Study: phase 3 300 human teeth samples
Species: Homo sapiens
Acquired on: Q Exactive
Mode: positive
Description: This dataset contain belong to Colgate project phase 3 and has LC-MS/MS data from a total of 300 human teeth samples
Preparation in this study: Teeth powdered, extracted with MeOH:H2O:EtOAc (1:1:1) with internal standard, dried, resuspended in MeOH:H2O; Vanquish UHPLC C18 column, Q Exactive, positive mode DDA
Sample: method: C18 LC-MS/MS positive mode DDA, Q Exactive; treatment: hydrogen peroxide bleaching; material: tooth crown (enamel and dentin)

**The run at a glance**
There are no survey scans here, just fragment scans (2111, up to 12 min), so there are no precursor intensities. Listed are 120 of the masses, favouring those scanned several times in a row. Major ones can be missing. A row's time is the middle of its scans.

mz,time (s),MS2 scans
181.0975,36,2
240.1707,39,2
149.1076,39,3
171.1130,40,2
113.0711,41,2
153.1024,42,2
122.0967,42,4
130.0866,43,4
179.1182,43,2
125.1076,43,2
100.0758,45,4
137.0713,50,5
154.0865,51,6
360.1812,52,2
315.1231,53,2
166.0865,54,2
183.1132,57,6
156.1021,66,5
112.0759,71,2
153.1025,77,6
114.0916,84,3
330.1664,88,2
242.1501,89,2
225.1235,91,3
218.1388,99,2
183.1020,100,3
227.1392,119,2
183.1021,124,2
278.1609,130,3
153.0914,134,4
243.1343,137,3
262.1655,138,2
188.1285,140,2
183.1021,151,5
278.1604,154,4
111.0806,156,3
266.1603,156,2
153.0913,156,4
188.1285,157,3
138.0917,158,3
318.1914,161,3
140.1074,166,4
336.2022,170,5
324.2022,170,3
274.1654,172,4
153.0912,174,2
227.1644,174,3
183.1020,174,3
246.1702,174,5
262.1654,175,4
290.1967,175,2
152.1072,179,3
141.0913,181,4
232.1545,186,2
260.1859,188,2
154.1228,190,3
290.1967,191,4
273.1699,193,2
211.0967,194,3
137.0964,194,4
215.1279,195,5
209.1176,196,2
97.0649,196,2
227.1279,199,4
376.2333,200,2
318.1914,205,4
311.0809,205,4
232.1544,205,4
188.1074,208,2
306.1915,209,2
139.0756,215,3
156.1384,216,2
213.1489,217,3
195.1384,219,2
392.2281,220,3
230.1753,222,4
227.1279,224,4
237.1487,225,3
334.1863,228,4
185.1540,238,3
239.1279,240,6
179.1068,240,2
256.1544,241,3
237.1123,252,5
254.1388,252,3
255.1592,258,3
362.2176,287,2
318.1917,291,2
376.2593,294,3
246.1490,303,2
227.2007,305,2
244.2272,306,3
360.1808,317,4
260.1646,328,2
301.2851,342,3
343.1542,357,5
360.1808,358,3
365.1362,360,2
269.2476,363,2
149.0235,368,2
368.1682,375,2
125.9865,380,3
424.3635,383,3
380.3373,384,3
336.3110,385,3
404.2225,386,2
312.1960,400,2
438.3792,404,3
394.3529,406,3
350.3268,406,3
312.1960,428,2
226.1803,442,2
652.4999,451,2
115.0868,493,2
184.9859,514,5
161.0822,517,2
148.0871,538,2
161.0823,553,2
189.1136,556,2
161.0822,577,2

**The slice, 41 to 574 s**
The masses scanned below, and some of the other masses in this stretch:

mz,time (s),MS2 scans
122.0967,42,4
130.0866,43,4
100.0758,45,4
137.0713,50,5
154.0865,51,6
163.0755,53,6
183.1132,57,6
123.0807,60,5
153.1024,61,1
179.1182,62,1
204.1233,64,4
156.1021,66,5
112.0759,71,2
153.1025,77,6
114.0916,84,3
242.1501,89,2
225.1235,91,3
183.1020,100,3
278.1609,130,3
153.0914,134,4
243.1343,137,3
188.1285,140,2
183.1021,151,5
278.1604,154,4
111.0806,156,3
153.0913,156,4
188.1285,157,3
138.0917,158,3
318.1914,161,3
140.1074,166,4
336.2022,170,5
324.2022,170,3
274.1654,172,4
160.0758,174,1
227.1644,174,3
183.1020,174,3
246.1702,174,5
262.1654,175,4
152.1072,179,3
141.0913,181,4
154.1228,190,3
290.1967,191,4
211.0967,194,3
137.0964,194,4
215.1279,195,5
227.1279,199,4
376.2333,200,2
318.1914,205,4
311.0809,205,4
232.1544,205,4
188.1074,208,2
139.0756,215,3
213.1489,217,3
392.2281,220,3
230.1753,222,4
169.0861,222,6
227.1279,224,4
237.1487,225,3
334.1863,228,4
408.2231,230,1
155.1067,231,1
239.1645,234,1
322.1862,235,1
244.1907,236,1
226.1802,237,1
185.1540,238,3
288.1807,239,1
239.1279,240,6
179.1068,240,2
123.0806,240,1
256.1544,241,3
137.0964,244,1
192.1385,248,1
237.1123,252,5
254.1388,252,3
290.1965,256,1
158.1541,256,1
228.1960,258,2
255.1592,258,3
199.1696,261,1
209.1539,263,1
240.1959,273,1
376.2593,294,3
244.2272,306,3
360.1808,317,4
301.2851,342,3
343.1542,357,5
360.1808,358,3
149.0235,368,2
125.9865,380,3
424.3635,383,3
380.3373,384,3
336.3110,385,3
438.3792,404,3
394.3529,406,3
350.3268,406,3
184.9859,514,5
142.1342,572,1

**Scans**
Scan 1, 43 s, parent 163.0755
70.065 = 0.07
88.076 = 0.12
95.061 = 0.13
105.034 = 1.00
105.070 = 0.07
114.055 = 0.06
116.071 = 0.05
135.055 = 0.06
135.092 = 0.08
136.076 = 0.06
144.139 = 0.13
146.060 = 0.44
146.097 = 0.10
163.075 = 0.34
Composition C10H11O2+; not identified further. (p = 1.00).
Ranked candidates for C10H10O2 [M+H]+:
Benzoylacetone, CC(=O)CC(=O)c1ccccc1: 0.27
Allyl benzoate, C=CCOC(=O)c1ccccc1: 0.06
none of these: 0.67

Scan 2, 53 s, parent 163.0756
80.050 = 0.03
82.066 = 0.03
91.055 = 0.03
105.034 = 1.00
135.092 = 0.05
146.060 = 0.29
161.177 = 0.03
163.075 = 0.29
Composition C10H11O2+; not identified further. (p = 1.00).
Ranked candidates for C10H10O2 [M+H]+:
Benzoylacetone, CC(=O)CC(=O)c1ccccc1: 0.27
Allyl benzoate, C=CCOC(=O)c1ccccc1: 0.06
none of these: 0.67

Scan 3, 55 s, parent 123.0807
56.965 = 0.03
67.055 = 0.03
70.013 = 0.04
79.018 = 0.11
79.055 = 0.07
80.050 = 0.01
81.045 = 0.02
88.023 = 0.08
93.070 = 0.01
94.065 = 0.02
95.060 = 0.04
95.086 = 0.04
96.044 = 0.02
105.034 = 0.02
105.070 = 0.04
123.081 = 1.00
Assigned ions: 105.070 C8H9+, 95.086 C7H11+, 93.070 C7H9+, 79.055 C6H7+, 79.018 C5H3O+, 67.055 C5H7+. Likely formula C8H10O ([M+H]+, ion C8H11O+). (p = 0.93)

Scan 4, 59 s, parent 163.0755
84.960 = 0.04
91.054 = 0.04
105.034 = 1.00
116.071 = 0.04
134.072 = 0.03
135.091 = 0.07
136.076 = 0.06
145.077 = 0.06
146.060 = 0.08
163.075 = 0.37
Composition C10H11O2+; not identified further. May be an in-source fragment. (p = 1.00)

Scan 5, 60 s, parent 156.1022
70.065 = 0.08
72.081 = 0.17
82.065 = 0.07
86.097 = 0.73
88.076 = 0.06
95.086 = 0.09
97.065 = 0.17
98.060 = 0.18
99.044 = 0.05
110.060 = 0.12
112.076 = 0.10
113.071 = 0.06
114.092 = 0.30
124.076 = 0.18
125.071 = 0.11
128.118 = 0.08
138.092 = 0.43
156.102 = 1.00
Composition C8H14NO2+; not identified further. (p = 1.00)

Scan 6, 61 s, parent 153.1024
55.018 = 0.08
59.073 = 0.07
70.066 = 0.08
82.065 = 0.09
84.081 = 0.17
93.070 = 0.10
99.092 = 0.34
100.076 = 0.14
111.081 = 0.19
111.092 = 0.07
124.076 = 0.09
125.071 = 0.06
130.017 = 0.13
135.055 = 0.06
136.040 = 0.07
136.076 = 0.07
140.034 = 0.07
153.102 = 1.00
Assigned ions: 111.081 C7H11O+, 99.092 C5H11N2+, 84.081 C5H10N+. Composition C8H13N2O+; not identified further. (p = 0.94)

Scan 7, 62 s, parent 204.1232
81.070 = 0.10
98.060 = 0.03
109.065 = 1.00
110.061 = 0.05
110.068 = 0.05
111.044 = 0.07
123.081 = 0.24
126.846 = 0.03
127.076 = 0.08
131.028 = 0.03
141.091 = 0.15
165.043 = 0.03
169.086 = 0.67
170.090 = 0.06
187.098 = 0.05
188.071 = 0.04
Composition C9H18NO4+; not identified further. (p = 1.00)

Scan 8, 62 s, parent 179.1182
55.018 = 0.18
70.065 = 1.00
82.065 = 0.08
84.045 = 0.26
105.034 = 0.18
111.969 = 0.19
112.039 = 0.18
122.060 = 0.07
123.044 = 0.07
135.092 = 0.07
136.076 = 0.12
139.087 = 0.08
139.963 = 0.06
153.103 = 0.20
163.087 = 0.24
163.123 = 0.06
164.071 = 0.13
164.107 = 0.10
Composition C10H15N2O+; not identified further. (p = 0.96)

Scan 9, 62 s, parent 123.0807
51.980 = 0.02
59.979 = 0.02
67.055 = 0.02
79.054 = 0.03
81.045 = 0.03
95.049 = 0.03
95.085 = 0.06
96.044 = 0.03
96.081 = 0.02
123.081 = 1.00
Composition C8H11O+; not identified further. (p = 0.95)

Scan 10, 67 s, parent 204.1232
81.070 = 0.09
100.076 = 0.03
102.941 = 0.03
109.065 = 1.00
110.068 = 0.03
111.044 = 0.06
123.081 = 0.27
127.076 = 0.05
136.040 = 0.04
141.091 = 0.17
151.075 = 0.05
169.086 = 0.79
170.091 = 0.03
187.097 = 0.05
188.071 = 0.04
Composition C9H18NO4+; not identified further. (p = 1.00) Likely class: Lactones.

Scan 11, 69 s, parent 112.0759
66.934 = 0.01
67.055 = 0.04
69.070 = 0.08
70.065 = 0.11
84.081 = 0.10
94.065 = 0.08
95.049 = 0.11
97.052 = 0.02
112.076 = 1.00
Peaks explained: 95.049 C6H7O+, 84.081 C5H10N+, 70.065 C4H8N+. Composition C6H10NO+; not identified further. (p = 1.00)

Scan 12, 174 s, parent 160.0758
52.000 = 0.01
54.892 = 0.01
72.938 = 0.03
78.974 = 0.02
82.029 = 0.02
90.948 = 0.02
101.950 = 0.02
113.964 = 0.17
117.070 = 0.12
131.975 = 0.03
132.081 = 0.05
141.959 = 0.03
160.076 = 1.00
Neutral losses: CO to 132.081, HNCO to 117.070, C6H6 to 82.029. Composition C10H10NO+; not identified further.

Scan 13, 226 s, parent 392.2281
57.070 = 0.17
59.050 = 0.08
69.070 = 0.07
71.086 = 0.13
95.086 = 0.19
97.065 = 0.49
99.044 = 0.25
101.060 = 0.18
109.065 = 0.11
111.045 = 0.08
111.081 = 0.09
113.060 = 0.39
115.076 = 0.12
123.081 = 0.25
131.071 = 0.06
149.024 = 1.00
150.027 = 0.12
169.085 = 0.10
Assigned ions: 149.024 C8H5O3+, 123.081 C8H11O+, 113.060 C6H9O2+, 99.044 C5H7O2+, 97.065 C6H9O+, 95.086 C7H11+. Likely formula C18H30O8 ([M+NH4]+, ion C18H34NO8+). (p = 0.96)

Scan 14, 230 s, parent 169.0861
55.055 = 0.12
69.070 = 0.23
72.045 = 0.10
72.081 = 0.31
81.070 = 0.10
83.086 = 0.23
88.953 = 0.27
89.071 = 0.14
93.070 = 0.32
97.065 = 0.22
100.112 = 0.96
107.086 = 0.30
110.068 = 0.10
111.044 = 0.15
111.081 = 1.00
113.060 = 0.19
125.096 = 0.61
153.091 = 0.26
Composition C9H13O3+; not identified further. (p = 1.00)

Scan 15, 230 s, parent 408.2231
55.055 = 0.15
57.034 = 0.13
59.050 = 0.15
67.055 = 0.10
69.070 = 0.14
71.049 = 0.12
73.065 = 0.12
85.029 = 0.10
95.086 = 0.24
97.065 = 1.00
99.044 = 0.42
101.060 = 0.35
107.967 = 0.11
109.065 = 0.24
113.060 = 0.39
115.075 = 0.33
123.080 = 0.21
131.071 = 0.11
Likely formula C18H30O9 ([M+NH4]+, ion C18H34NO9+). (p = 0.98)

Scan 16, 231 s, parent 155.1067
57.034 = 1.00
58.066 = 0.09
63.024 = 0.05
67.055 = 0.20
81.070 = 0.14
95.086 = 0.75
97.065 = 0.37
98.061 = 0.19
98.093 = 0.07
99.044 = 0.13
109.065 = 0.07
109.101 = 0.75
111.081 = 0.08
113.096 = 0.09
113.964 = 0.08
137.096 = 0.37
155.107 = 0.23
Composition C9H15O2+; not identified further. (p = 1.00)

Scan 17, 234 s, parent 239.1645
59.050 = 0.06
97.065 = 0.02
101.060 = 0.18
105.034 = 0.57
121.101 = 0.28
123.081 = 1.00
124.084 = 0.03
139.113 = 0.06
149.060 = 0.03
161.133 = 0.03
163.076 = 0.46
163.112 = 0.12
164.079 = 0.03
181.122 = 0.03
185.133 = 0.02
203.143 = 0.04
Likely formula C14H22O3 ([M+H]+, ion C14H23O3+). (p = 0.92).
Ranked candidates for C14H22O3 [M+H]+:
2-[(3S,4R)-4-methyl-2-oxo-3-(3-oxobutyl)cyclohexyl]propanal, CC(=O)CCC1C(=O)C(C(C)C=O)CCC1C: 0.11
CC(=O)CC=C=C1C(C)(C)CC(O)CC1(C)O: 0.03
none of these: 0.86

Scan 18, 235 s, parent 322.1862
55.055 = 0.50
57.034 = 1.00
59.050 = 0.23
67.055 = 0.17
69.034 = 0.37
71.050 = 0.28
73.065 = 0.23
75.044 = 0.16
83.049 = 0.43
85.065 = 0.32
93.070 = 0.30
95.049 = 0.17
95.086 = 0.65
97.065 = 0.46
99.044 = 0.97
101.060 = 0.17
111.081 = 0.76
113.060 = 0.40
Likely formula C14H24O7 ([M+NH4]+, ion C14H28NO7+). (p = 0.96).
Ranked candidates for C14H24O7 [M+NH4]+:
OCC(COCC1CO1)(COCC1CO1)COCC1CO1: 0.07
1,2,4-tris(oxiran-2-ylmethoxy)pentan-3-ol, CC(OCC1CO1)C(O)C(COCC1CO1)OCC1CO1: 0.03
none of these: 0.90

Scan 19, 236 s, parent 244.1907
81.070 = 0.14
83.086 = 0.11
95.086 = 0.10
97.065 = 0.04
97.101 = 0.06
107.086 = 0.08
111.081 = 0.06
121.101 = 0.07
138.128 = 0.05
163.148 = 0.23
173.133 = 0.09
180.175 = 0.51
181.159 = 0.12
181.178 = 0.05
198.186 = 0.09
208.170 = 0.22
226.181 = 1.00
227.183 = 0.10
Assigned product ions: 226.181 C13H24NO2+, 180.175 C12H22N+, 163.148 C12H19+. Likely formula C13H25NO3 ([M+H]+, ion C13H26NO3+). (p = 0.98).
Ranked candidates for C13H25NO3 [M+H]+:
13-amino-13-oxotridecanoic acid, NC(=O)CCCCCCCCCCCC(=O)O (in silico): 0.21
none of these: 0.79

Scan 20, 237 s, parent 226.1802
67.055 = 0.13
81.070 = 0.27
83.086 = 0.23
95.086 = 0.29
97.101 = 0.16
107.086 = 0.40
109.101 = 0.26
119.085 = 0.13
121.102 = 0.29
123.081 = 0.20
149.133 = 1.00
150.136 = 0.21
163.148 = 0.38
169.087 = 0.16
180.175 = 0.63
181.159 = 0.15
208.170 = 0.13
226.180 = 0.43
Comes out with scan 19, and together they fit one molecule, C13H25NO3, as [M+H]+ there and [M+H-H2O]+ here. The ion is then C13H24NO2+.

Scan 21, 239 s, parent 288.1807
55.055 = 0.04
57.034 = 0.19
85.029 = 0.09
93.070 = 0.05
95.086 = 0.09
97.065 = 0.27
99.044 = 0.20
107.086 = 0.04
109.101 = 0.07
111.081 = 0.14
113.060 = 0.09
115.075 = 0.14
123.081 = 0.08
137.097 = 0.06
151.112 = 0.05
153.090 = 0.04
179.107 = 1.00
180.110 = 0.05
Likely formula C14H22O5 ([M+NH4]+, ion C14H26NO5+). (p = 0.98)

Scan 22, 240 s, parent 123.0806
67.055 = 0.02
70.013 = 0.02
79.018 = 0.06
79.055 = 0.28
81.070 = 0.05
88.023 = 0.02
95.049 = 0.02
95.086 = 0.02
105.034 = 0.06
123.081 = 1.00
Fragment formulas: 95.086 C7H11+, 95.049 C6H7O+, 81.070 C6H9+, 79.055 C6H7+, 79.018 C5H3O+, 67.055 C5H7+. Likely formula C8H10O ([M+H]+, ion C8H11O+). (p = 0.95).
Ranked candidates for C8H10O [M+H]+:
4-Ethylphenol, CCc1ccc(O)cc1: 0.04
1-Phenylethanol, CC(O)c1ccccc1: 0.04
2-Ethylphenol, CCc1ccccc1O: 0.04
2-Methylbenzyl alcohol, Cc1ccccc1CO: 0.03
none of these: 0.85

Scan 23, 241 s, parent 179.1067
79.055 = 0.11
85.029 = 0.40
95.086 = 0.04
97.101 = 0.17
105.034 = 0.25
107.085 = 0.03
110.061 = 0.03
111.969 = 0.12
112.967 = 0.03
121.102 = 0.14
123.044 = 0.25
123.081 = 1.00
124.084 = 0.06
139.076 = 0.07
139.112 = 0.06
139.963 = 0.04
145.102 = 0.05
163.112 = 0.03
Composition C11H15O2+; not identified further. (p = 1.00).
Ranked candidates for C11H14O2 [M+H]+:
tert-Butyl benzoate, CC(C)(C)OC(=O)c1ccccc1: 0.07
prop-2-ynyl 5,5-dimethylcyclopentene-1-carboxylate, C#CCOC(=O)C1=CCCC1(C)C: 0.04
none of these: 0.89

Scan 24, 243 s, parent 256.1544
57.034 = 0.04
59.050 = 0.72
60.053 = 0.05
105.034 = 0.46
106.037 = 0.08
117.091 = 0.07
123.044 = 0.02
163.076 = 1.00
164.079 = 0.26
Assigned ions: 163.076 C10H11O2+, 117.091 C6H13O2+, 105.034 C7H5O+, 59.050 C3H7O+, 57.034 C3H5O+. Likely formula C13H18O4 ([M+NH4]+, ion C13H22NO4+). (p = 0.99).
Ranked candidates for C13H18O4 [M+NH4]+:
1-(2-hydroxypropoxy)propan-2-yl benzoate, CC(O)COCC(C)OC(=O)c1ccccc1: 0.13
1-(1-hydroxypropan-2-yloxy)propan-2-yl benzoate, CC(CO)OCC(C)OC(=O)c1ccccc1: 0.10
2-(2-hydroxypropoxy)propyl benzoate, CC(O)COC(C)COC(=O)c1ccccc1: 0.04
2-(1-hydroxypropan-2-yloxy)propyl benzoate, CC(CO)OC(C)COC(=O)c1ccccc1: 0.03
none of these: 0.70

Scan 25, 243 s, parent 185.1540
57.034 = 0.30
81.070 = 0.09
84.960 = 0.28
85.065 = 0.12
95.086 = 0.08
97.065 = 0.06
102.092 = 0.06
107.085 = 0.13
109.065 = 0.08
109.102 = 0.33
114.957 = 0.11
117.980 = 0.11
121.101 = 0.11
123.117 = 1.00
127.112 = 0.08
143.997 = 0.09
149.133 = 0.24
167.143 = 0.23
Likely formula C11H20O2 ([M+H]+, ion C11H21O2+). (p = 0.97).
Ranked candidates for C11H20O2 [M+H]+:
undecane-2,9-dione, CCC(=O)CCCCCCC(C)=O: 0.10
CCC(=O)C1(C)CC(O)CC1(C)C: 0.04
none of these: 0.86

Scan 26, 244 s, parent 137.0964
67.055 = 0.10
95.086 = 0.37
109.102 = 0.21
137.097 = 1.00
Neutral losses: CO to 109.102, C2H2O to 95.086. Likely formula C9H12O ([M+H]+, ion C9H13O+). (p = 0.74).
Ranked candidates for C9H12O [M+H]+:
2,5,5-trimethyl-7-oxabicyclo[2.2.1]hepta-1(6),2-diene, CC1=CC2OC1=CC2(C)C: 0.18
4-methylidene-2-propylcyclopent-2-en-1-one, C=C1C=C(CCC)C(=O)C1: 0.13
spiro[2.5]oct-7-ene-7-carbaldehyde, O=CC1=CC2(CCC1)CC2: 0.09
none of these: 0.60

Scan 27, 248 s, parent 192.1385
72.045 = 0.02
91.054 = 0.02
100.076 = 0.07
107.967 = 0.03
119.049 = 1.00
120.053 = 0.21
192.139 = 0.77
Composition C12H18NO+; not identified further. (p = 1.00)

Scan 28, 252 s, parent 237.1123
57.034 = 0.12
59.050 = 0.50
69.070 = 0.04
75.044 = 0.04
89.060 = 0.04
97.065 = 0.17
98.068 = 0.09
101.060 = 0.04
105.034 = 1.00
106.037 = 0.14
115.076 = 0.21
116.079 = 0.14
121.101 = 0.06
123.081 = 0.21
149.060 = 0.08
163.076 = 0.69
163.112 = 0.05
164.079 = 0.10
Likely formula C13H16O4 ([M+H]+, ion C13H17O4+). (p = 0.95)

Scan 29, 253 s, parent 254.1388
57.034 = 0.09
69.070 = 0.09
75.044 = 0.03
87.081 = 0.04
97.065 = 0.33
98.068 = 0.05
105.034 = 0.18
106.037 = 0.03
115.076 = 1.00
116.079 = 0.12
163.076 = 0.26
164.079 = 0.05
Likely formula C13H16O4 ([M+NH4]+, ion C13H20NO4+). (p = 0.97)

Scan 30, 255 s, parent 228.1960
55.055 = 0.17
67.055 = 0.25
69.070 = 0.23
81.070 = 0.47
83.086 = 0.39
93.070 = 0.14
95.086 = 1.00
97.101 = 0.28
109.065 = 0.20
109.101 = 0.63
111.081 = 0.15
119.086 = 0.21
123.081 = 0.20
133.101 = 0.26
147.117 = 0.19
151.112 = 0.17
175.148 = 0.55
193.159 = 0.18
Composition C13H26NO2+; not identified further. (p = 1.00) Likely class: Fatty Acyls.

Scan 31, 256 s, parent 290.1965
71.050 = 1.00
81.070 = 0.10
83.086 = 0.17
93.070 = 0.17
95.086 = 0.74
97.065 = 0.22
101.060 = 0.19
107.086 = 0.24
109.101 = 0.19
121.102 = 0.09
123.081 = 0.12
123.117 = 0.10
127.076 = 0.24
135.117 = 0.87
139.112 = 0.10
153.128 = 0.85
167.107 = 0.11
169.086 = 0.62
Assigned ions: 135.117 C10H15+, 71.050 C4H7O+. Likely formula C14H24O5 ([M+NH4]+, ion C14H28NO5+). (p = 0.90)

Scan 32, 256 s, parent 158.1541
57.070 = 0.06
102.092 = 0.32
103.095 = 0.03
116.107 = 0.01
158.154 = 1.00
Assigned ions: 102.092 C5H12NO+, 57.070 C4H9+. Likely formula C9H19NO ([M+H]+, ion C9H20NO+). (p = 0.98)

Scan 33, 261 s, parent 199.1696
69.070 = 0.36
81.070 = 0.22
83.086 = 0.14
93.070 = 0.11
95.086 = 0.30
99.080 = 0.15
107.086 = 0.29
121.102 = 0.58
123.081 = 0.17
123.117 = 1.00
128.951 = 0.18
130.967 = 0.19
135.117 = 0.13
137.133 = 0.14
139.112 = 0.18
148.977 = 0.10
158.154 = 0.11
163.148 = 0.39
Likely formula C12H22O2 ([M+H]+, ion C12H23O2+). (p = 1.00)

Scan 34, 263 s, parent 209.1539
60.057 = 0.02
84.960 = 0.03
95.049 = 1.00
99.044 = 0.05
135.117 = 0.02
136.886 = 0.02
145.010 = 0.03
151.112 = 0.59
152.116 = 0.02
Assigned product ions: 151.112 C10H15O+, 99.044 C5H7O2+, 95.049 C6H7O+. Likely formula C13H20O2 ([M+H]+, ion C13H21O2+). (p = 0.89)

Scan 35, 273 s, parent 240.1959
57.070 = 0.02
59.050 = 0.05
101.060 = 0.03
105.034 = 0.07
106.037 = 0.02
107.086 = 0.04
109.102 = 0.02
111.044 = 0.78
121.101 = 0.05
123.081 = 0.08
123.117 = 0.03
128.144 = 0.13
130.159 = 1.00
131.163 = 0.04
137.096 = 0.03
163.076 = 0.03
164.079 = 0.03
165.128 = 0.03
Likely formula C14H25NO2 ([M+H]+, ion C14H26NO2+). (p = 0.89).
Ranked candidates for C14H25NO2 [M+H]+:
[5-[(octylamino)methyl]furan-2-yl]methanol, CCCCCCCCNCc1ccc(CO)o1: 0.45
[5-[(dibutylamino)methyl]furan-2-yl]methanol, CCCCN(CCCC)Cc1ccc(CO)o1: 0.24
[5-[[bis(2-methylpropyl)amino]methyl]furan-2-yl]methanol, CC(C)CN(Cc1ccc(CO)o1)CC(C)C: 0.04
none of these: 0.27

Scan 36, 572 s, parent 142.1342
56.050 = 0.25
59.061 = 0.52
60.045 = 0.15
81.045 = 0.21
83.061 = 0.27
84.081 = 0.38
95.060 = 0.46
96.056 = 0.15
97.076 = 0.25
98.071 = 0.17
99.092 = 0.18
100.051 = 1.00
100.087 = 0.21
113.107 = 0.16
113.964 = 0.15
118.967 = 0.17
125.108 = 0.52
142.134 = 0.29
Neutral losses: NH3 to 125.108, C3H6 to 100.087, C2H7N to 97.076, C3H9N to 83.061. Peaks explained: 125.108 C7H13N2+, 84.081 C5H10N+, 59.061 C2H7N2+. Composition C7H16N3+; not identified further. (p = 0.96)

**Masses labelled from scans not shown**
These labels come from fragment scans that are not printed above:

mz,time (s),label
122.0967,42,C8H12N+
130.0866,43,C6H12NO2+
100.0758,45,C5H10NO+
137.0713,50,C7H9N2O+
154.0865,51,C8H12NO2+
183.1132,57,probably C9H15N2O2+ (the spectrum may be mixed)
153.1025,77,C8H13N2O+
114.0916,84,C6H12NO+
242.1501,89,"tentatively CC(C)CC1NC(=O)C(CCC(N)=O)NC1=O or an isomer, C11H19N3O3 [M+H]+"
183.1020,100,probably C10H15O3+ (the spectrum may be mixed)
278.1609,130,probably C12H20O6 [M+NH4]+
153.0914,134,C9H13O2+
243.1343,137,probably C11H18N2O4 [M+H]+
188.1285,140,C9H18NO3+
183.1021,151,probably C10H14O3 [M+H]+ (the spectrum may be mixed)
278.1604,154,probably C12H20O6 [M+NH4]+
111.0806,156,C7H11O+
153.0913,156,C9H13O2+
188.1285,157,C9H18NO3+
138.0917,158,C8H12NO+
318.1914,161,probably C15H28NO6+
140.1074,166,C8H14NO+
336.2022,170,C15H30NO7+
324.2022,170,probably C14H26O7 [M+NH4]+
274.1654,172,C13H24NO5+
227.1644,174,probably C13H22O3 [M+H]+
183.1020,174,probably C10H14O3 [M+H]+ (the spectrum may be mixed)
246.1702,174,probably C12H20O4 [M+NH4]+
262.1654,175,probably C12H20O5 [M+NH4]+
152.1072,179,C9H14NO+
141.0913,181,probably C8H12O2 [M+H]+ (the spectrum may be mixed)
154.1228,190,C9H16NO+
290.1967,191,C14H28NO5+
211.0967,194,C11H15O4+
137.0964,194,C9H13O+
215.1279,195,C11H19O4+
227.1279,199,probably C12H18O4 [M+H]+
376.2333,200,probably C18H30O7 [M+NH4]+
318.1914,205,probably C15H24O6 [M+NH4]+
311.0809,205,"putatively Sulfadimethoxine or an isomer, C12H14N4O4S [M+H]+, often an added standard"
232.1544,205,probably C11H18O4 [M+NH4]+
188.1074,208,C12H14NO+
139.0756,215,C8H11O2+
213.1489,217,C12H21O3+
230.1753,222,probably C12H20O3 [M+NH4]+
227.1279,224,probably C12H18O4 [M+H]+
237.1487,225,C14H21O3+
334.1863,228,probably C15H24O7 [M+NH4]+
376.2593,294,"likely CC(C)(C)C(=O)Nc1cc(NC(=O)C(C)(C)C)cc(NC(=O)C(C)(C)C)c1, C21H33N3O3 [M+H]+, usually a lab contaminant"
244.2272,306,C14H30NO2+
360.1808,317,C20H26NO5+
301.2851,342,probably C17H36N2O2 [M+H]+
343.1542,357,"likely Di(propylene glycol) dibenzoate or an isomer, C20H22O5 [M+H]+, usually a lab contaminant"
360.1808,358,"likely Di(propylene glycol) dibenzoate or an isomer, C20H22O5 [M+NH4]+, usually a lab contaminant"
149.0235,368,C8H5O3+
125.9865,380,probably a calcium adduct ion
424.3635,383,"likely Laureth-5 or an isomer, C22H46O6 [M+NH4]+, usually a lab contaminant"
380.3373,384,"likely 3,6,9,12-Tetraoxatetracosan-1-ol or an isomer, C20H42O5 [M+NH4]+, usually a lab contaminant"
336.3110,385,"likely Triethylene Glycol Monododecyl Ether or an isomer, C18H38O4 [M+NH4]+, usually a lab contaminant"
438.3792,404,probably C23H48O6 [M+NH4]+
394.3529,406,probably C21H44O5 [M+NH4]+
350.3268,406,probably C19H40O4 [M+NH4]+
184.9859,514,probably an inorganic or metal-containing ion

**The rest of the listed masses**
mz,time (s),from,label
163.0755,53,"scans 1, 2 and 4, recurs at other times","C10H11O2+ (perhaps background, or a peak's tail)"
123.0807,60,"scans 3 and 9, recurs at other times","probably C8H10O [M+H]+ (perhaps background, or a peak's tail)"
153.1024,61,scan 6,C8H13N2O+
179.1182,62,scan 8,C10H15N2O+
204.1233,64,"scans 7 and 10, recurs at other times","C9H18NO4+ (perhaps background, or a peak's tail)"
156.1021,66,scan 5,C8H14NO2+
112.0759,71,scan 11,C6H10NO+
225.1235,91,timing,probably [M+H-NH3]+ of the molecule that gives 242.1501 (tentatively CC(C)CC1NC(=O)C(CCC(N)=O)NC1=O or an isomer)
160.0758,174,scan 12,probably C10H10NO+
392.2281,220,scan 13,probably C18H30O8 [M+NH4]+
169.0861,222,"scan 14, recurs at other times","C9H13O3+ (perhaps background, or a peak's tail)"
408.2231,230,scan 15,probably C18H30O9 [M+NH4]+
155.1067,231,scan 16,C9H15O2+
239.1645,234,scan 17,probably C14H22O3 [M+H]+
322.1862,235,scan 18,probably C14H24O7 [M+NH4]+
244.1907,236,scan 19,probably C13H25NO3 [M+H]+
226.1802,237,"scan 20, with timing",probably [M+H-H2O]+ of the molecule that gives 244.1907 (C13H25NO3)
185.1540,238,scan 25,probably C11H20O2 [M+H]+
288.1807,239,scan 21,probably C14H22O5 [M+NH4]+
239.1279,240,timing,probably [M+H]+ of the molecule that gives 256.1544 (C13H18O4)
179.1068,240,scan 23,C11H15O2+
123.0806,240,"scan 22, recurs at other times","probably C8H10O [M+H]+ (perhaps background, or a peak's tail)"
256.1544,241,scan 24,probably C13H18O4 [M+NH4]+
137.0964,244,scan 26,probably C9H12O [M+H]+
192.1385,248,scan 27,C12H18NO+
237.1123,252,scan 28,probably C13H16O4 [M+H]+
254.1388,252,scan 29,probably C13H16O4 [M+NH4]+
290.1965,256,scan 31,probably C14H24O5 [M+NH4]+
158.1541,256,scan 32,probably C9H19NO [M+H]+
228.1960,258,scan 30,C13H26NO2+
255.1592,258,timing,probably [M+H-H2O]+ of the molecule that gives 290.1965 (C14H24O5)
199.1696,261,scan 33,probably C12H22O2 [M+H]+
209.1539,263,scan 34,probably C13H20O2 [M+H]+
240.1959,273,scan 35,probably C14H25NO2 [M+H]+
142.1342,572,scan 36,C7H16N3+

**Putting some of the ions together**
- At 89 s, 2 masses probably come from one molecule, tentatively CC(C)CC1NC(=O)C(CCC(N)=O)NC1=O or an isomer (C11H19N3O3): 242.1501 [M+H]+ and 225.1235 [M+H-NH3]+.
- At 236 s, 2 masses probably come from one molecule, C13H25NO3: 244.1907 [M+H]+ and 226.1802 [M+H-H2O]+.
- At 241 s, 2 masses probably come from one molecule, C13H18O4: 256.1544 [M+NH4]+ and 239.1279 [M+H]+.
- At 256 s, 2 masses probably come from one molecule, C14H24O5: 290.1965 [M+NH4]+ and 255.1592 [M+H-H2O]+.